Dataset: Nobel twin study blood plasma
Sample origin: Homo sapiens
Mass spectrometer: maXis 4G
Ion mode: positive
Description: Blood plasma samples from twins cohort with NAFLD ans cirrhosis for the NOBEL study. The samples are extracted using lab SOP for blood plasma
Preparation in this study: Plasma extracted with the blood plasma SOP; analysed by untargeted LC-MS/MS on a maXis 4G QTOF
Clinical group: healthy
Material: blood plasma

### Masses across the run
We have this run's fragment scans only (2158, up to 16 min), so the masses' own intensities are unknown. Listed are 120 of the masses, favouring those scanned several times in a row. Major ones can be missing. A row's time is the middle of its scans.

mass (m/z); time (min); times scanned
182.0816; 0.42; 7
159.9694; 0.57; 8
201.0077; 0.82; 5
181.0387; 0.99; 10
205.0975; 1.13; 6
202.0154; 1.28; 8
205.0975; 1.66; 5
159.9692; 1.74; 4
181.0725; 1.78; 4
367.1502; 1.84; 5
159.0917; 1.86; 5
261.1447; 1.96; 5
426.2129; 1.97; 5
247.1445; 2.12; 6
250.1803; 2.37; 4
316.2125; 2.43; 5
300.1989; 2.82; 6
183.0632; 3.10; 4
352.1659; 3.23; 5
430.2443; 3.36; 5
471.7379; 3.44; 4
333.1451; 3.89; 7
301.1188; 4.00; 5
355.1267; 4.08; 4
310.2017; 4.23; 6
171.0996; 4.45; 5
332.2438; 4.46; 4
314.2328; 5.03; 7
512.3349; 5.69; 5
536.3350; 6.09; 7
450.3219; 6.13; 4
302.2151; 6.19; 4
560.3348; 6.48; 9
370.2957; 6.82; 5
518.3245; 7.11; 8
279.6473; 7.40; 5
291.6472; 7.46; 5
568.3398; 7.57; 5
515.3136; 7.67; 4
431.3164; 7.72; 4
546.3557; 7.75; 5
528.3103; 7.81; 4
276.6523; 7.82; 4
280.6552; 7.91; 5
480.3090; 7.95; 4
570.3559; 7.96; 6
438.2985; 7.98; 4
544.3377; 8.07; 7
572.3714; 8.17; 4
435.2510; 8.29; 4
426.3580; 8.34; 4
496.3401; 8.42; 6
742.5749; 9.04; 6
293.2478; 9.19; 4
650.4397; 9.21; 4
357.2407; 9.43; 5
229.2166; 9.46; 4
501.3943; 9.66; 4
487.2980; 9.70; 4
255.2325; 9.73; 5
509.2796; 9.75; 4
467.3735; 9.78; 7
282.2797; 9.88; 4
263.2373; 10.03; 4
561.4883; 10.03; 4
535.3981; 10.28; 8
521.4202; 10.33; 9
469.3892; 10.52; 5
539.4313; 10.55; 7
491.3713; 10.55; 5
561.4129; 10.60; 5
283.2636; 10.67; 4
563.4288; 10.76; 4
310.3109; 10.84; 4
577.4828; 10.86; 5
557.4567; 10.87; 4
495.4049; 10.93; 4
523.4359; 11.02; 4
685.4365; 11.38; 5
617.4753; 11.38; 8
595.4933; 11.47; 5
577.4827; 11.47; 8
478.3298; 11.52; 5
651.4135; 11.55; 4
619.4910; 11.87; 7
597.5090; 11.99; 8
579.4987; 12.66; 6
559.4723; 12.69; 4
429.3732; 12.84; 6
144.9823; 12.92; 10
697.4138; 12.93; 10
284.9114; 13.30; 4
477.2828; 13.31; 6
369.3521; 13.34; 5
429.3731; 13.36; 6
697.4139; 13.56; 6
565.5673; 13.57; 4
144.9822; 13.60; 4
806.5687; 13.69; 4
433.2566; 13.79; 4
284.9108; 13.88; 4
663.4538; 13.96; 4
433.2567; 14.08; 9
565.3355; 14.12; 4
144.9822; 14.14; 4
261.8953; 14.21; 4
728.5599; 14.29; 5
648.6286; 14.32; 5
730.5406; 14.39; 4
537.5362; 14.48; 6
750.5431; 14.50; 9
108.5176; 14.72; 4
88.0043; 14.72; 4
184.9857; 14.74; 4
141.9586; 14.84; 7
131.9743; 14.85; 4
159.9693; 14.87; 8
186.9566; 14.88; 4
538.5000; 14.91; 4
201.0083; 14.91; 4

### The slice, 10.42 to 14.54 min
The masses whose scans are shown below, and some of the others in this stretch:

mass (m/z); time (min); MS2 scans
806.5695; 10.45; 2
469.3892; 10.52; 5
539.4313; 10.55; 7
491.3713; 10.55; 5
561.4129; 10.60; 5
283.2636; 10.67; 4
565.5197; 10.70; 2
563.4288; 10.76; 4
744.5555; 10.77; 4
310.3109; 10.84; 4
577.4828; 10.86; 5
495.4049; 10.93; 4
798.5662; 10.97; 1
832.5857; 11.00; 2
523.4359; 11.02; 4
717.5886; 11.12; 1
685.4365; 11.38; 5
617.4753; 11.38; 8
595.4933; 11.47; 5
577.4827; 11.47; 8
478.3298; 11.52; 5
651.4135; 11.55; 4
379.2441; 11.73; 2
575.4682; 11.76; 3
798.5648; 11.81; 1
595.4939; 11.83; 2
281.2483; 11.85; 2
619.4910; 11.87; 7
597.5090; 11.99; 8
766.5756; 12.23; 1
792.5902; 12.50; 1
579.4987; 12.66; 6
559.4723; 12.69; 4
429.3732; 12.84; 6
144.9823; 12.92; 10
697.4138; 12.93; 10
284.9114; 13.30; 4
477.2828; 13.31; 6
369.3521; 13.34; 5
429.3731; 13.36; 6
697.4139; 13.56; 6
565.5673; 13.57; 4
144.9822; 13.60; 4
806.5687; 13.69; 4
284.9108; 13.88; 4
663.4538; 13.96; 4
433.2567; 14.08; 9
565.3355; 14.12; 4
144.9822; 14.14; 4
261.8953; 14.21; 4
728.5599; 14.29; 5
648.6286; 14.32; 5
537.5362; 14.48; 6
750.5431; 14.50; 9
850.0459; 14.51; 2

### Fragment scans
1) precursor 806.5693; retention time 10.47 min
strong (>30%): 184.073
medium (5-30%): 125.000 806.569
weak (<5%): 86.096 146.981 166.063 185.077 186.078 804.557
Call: phosphatidylcholine; PC 38:6; C46H80NO8P; [M+H]+.
Peaks:
  m/z 806.569 C46H81NO8P+ (precursor)
  m/z 184.073 C5H15NO4P+
  m/z 125.000 C2H6O4P+

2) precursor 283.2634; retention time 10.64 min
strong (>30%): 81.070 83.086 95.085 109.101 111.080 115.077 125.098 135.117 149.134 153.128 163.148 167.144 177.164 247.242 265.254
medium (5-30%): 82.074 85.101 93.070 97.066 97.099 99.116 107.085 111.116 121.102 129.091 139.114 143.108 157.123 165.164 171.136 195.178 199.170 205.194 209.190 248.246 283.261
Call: Composition C18H35O2+; not identified further. Confidence 1.00.
Peaks:
  m/z 283.261 C18H35O2+ (precursor)
  m/z 247.242 C18H31+
  m/z 209.190 C14H25O+
  m/z 199.170 C12H23O2+
  m/z 167.144 C11H19O+
  m/z 165.164 C12H21+
  m/z 157.123 C9H17O2+
  m/z 153.128 C10H17O+
  m/z 135.117 C10H15+
  m/z 129.091 C7H13O2+
  m/z 121.102 C9H13+
  m/z 111.116 C8H15+
  m/z 111.080 C7H11O+
  m/z 109.101 C8H13+
  m/z 107.085 C8H11+
  m/z 99.116 C7H15+
  m/z 97.066 C6H9O+
  m/z 95.085 C7H11+
  m/z 93.070 C7H9+
  m/z 85.101 C6H13+
  m/z 83.086 C6H11+
  m/z 81.070 C6H9+

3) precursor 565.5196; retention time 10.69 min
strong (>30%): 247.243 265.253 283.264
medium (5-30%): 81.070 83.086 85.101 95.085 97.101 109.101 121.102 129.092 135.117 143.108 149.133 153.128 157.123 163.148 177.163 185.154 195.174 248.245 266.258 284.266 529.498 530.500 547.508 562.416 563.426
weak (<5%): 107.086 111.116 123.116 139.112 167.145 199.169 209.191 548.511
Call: Composition C36H69O4+; not identified further. Confidence 1.00.
Peaks:
  m/z 547.508 C36H67O3+
  m/z 529.498 C36H65O2+
  m/z 283.264 C18H35O2+
  m/z 265.253 C18H33O+
  m/z 247.243 C18H31+
  m/z 209.191 C14H25O+
  m/z 199.169 C12H23O2+
  m/z 195.174 C13H23O+
  m/z 185.154 C11H21O2+
  m/z 177.163 C13H21+
  m/z 163.148 C12H19+
  m/z 157.123 C9H17O2+
  m/z 153.128 C10H17O+
  m/z 149.133 C11H17+
  m/z 143.108 C8H15O2+
  m/z 139.112 C9H15O+
  m/z 135.117 C10H15+
  m/z 129.092 C7H13O2+
  m/z 123.116 C9H15+
  m/z 111.116 C8H15+
  m/z 109.101 C8H13+
  m/z 107.086 C8H11+
  m/z 97.101 C7H13+
  m/z 95.085 C7H11+
  m/z 85.101 C6H13+
  m/z 83.086 C6H11+
  m/z 81.070 C6H9+

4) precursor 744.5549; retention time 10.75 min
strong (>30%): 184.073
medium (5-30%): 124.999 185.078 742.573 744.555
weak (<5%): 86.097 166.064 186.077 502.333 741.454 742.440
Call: Composition C41H79NO8P+; not identified further. Confidence 1.00.
Peaks:
  m/z 744.555 C41H79NO8P+ (precursor)
  m/z 184.073 C5H15NO4P+

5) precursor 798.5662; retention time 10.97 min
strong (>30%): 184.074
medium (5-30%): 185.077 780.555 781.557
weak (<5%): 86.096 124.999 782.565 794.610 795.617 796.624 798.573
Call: Lipid PC 36:4;O (C44H80NO9P, [M+H]+); chains and positions are not fixed. Confidence 0.94.
Peaks:
  m/z 780.555 C44H79NO8P+
  m/z 184.074 C5H15NO4P+
  m/z 124.999 C2H6O4P+

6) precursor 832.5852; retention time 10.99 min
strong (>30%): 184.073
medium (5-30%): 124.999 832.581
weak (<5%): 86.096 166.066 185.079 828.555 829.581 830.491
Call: phosphatidylcholine; PC 40:7; C48H82NO8P; [M+H]+.
Peaks:
  m/z 832.581 C48H83NO8P+ (precursor)
  m/z 184.073 C5H15NO4P+
  m/z 124.999 C2H6O4P+

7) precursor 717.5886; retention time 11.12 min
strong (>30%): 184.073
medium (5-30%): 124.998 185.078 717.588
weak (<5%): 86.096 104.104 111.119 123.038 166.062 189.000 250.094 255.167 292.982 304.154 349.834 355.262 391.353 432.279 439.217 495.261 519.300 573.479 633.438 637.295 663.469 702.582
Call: Lipid: SM 35:1;O2 (C40H81N2O6P, [M+H]+).
Peaks:
  m/z 717.588 C40H82N2O6P+ (precursor)
  m/z 184.073 C5H15NO4P+
  m/z 124.998 C4HN2O3+

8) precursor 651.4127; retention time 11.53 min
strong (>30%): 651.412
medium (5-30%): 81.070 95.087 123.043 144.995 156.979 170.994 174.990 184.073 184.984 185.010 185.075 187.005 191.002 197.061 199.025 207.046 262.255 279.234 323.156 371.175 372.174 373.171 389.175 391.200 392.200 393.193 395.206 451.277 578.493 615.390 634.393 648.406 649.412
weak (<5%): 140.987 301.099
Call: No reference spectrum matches. No formula scored well. Neutral losses: 2 H2O to 615.390. By mass alone: 81.070 C6H9+.

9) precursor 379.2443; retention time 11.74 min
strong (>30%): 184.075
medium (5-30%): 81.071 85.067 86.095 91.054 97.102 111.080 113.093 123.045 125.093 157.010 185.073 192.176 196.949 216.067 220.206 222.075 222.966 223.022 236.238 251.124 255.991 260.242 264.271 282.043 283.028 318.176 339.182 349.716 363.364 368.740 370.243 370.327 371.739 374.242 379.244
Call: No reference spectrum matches. No formula scored well. By mass alone: 123.045 C7H7O2+, 111.080 C7H11O+.

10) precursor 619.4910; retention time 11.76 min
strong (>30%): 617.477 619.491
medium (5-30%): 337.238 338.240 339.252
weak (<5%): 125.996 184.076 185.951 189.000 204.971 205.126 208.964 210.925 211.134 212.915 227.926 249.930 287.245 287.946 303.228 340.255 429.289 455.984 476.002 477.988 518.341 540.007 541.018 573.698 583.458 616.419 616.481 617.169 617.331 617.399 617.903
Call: Ion formula probably C36H68NaO6+. A better scan would help confirm this.

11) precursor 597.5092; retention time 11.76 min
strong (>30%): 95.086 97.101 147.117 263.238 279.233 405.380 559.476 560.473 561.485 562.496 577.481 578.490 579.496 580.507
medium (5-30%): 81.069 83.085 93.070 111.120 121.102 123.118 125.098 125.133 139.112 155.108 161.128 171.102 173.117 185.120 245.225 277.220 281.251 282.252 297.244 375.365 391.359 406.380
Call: Composition C36H69O6+; not identified further. A better scan would help confirm this.

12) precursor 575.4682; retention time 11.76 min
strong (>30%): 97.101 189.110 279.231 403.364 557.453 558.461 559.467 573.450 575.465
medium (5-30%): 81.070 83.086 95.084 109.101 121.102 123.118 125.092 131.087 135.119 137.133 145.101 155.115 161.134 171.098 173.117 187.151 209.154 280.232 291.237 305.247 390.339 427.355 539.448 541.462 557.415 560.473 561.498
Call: Ion formula probably C36H63O5+. A better scan would help confirm this.

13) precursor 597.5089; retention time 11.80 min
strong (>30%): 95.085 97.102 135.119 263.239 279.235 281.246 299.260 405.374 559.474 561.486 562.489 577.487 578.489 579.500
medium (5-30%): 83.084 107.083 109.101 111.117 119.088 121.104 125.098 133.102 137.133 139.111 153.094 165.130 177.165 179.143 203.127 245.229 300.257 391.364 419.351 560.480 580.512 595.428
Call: Ion formula probably C36H69O6+.

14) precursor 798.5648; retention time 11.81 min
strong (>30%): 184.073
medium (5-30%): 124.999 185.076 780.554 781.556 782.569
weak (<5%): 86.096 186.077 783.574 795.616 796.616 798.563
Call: Lipid PC 36:4;O (C44H80NO9P, [M+H]+); chains and positions are not fixed. Confidence 0.94.
Peaks:
  m/z 798.563 C44H81NO9P+ (precursor)
  m/z 780.554 C44H79NO8P+
  m/z 184.073 C5H15NO4P+
  m/z 124.999 C2H6O4P+

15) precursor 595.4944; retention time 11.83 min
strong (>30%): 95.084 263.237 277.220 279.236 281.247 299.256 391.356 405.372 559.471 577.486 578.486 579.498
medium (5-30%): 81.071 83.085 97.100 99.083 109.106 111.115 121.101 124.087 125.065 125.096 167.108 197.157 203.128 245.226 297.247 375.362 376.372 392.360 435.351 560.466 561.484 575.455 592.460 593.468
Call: Ion formula probably C36H67O6+.

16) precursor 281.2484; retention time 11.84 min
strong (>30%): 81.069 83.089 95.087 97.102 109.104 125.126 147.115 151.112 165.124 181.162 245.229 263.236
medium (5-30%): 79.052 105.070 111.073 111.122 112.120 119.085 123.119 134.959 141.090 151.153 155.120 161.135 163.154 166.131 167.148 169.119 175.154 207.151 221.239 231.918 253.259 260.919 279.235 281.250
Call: Ion formula probably C18H33O2+. Some main peaks are unassigned, so the spectrum may be mixed.

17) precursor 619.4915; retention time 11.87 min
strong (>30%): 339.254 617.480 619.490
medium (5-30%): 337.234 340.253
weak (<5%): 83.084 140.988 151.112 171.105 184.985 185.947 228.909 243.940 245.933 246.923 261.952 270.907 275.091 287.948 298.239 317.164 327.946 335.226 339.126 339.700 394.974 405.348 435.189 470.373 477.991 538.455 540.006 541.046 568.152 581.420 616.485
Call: Ion formula probably C36H68NaO6+. A better scan would help confirm this. Confidence 0.81.
Peaks:
  m/z 619.490 C36H68NaO6+ (precursor)
  m/z 339.254 C20H35O4+
  m/z 337.234 C18H34NaO4+

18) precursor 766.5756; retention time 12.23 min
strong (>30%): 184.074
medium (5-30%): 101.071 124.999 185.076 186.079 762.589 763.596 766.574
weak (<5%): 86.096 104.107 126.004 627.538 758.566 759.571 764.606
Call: Level 3: PC O-36:5 | C44H80NO7P | [M+H]+.
Peaks:
  m/z 766.574 C44H81NO7P+ (precursor)
  m/z 184.074 C5H15NO4P+
  m/z 124.999 C2H6O4P+

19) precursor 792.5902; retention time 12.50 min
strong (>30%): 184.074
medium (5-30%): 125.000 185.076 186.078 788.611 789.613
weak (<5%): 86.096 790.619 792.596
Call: Lipid: PC O-38:6 (C46H82NO7P, [M+H]+).
Peaks:
  m/z 792.596 C46H83NO7P+ (precursor)
  m/z 184.074 C5H15NO4P+
  m/z 125.000 C2H6O4P+

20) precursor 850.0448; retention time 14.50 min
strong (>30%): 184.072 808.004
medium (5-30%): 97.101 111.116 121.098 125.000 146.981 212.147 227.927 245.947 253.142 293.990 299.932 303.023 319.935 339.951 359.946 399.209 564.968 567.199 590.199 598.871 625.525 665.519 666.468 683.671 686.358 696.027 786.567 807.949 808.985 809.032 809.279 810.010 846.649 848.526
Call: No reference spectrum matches. No formula scored well. By mass alone: 111.116 C8H15+, 97.101 C7H13+.

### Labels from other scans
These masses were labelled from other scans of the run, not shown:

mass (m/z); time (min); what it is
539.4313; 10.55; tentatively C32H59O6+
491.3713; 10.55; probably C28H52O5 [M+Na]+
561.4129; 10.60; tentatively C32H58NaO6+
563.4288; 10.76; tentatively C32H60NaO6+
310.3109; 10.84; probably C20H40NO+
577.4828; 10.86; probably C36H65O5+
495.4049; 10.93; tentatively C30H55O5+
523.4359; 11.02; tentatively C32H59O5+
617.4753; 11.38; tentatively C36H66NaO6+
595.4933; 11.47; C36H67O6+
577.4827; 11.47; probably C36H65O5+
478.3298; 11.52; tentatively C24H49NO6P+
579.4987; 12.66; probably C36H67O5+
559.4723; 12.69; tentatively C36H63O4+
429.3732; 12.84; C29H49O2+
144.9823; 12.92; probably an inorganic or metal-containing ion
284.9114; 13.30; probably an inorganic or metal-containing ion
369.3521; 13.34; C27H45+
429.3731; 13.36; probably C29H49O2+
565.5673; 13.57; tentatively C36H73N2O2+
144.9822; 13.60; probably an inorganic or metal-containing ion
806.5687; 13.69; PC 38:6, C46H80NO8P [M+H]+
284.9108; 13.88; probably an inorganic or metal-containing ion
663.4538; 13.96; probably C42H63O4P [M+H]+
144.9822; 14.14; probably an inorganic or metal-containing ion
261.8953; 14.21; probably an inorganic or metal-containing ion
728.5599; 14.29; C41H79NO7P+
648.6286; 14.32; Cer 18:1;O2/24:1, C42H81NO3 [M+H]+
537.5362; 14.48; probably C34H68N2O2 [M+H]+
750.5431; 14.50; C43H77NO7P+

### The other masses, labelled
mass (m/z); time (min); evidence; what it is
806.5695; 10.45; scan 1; PC 38:6, C46H80NO8P [M+H]+
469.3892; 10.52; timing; probably [M+H]+ of the molecule that gives 491.3713 (C28H52O5)
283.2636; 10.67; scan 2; C18H35O2+
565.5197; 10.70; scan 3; C36H69O4+
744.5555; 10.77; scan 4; C41H79NO8P+
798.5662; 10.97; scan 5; PC 36:4;O, C44H80NO9P [M+H]+
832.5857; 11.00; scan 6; PC 40:7, C48H82NO8P [M+H]+
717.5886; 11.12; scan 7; SM 35:1;O2, C40H81N2O6P [M+H]+
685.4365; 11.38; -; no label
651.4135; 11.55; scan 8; no label
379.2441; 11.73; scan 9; no label
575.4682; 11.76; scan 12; tentatively C36H63O5+
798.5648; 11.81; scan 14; PC 36:4;O, C44H80NO9P [M+H]+
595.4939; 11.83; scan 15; tentatively C36H67O6+
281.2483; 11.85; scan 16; tentatively C18H33O2+ (the spectrum may be mixed)
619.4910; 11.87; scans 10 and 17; tentatively C36H68NaO6+
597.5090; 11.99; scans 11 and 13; probably C36H69O6+
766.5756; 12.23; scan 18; PC O-36:5, C44H80NO7P [M+H]+
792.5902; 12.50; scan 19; PC O-38:6, C46H82NO7P [M+H]+
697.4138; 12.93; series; probably a PEG-type polymer or detergent, one of a series 44.026 Da apart in neutral mass
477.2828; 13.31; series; probably a PEG-type polymer or detergent, one of a series 44.026 Da apart in neutral mass
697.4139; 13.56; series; probably a PEG-type polymer or detergent, one of a series 44.026 Da apart in neutral mass
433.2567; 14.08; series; probably a PEG-type polymer or detergent, one of a series 44.026 Da apart in neutral mass
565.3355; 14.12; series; probably a PEG-type polymer or detergent, one of a series 44.026 Da apart in neutral mass
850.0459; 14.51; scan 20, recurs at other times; no label (perhaps background, or a peak's tail)

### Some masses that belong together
- At 10.55 min, 2 masses probably come from one molecule, C28H52O5: 491.3713 [M+Na]+ and 469.3892 [M+H]+.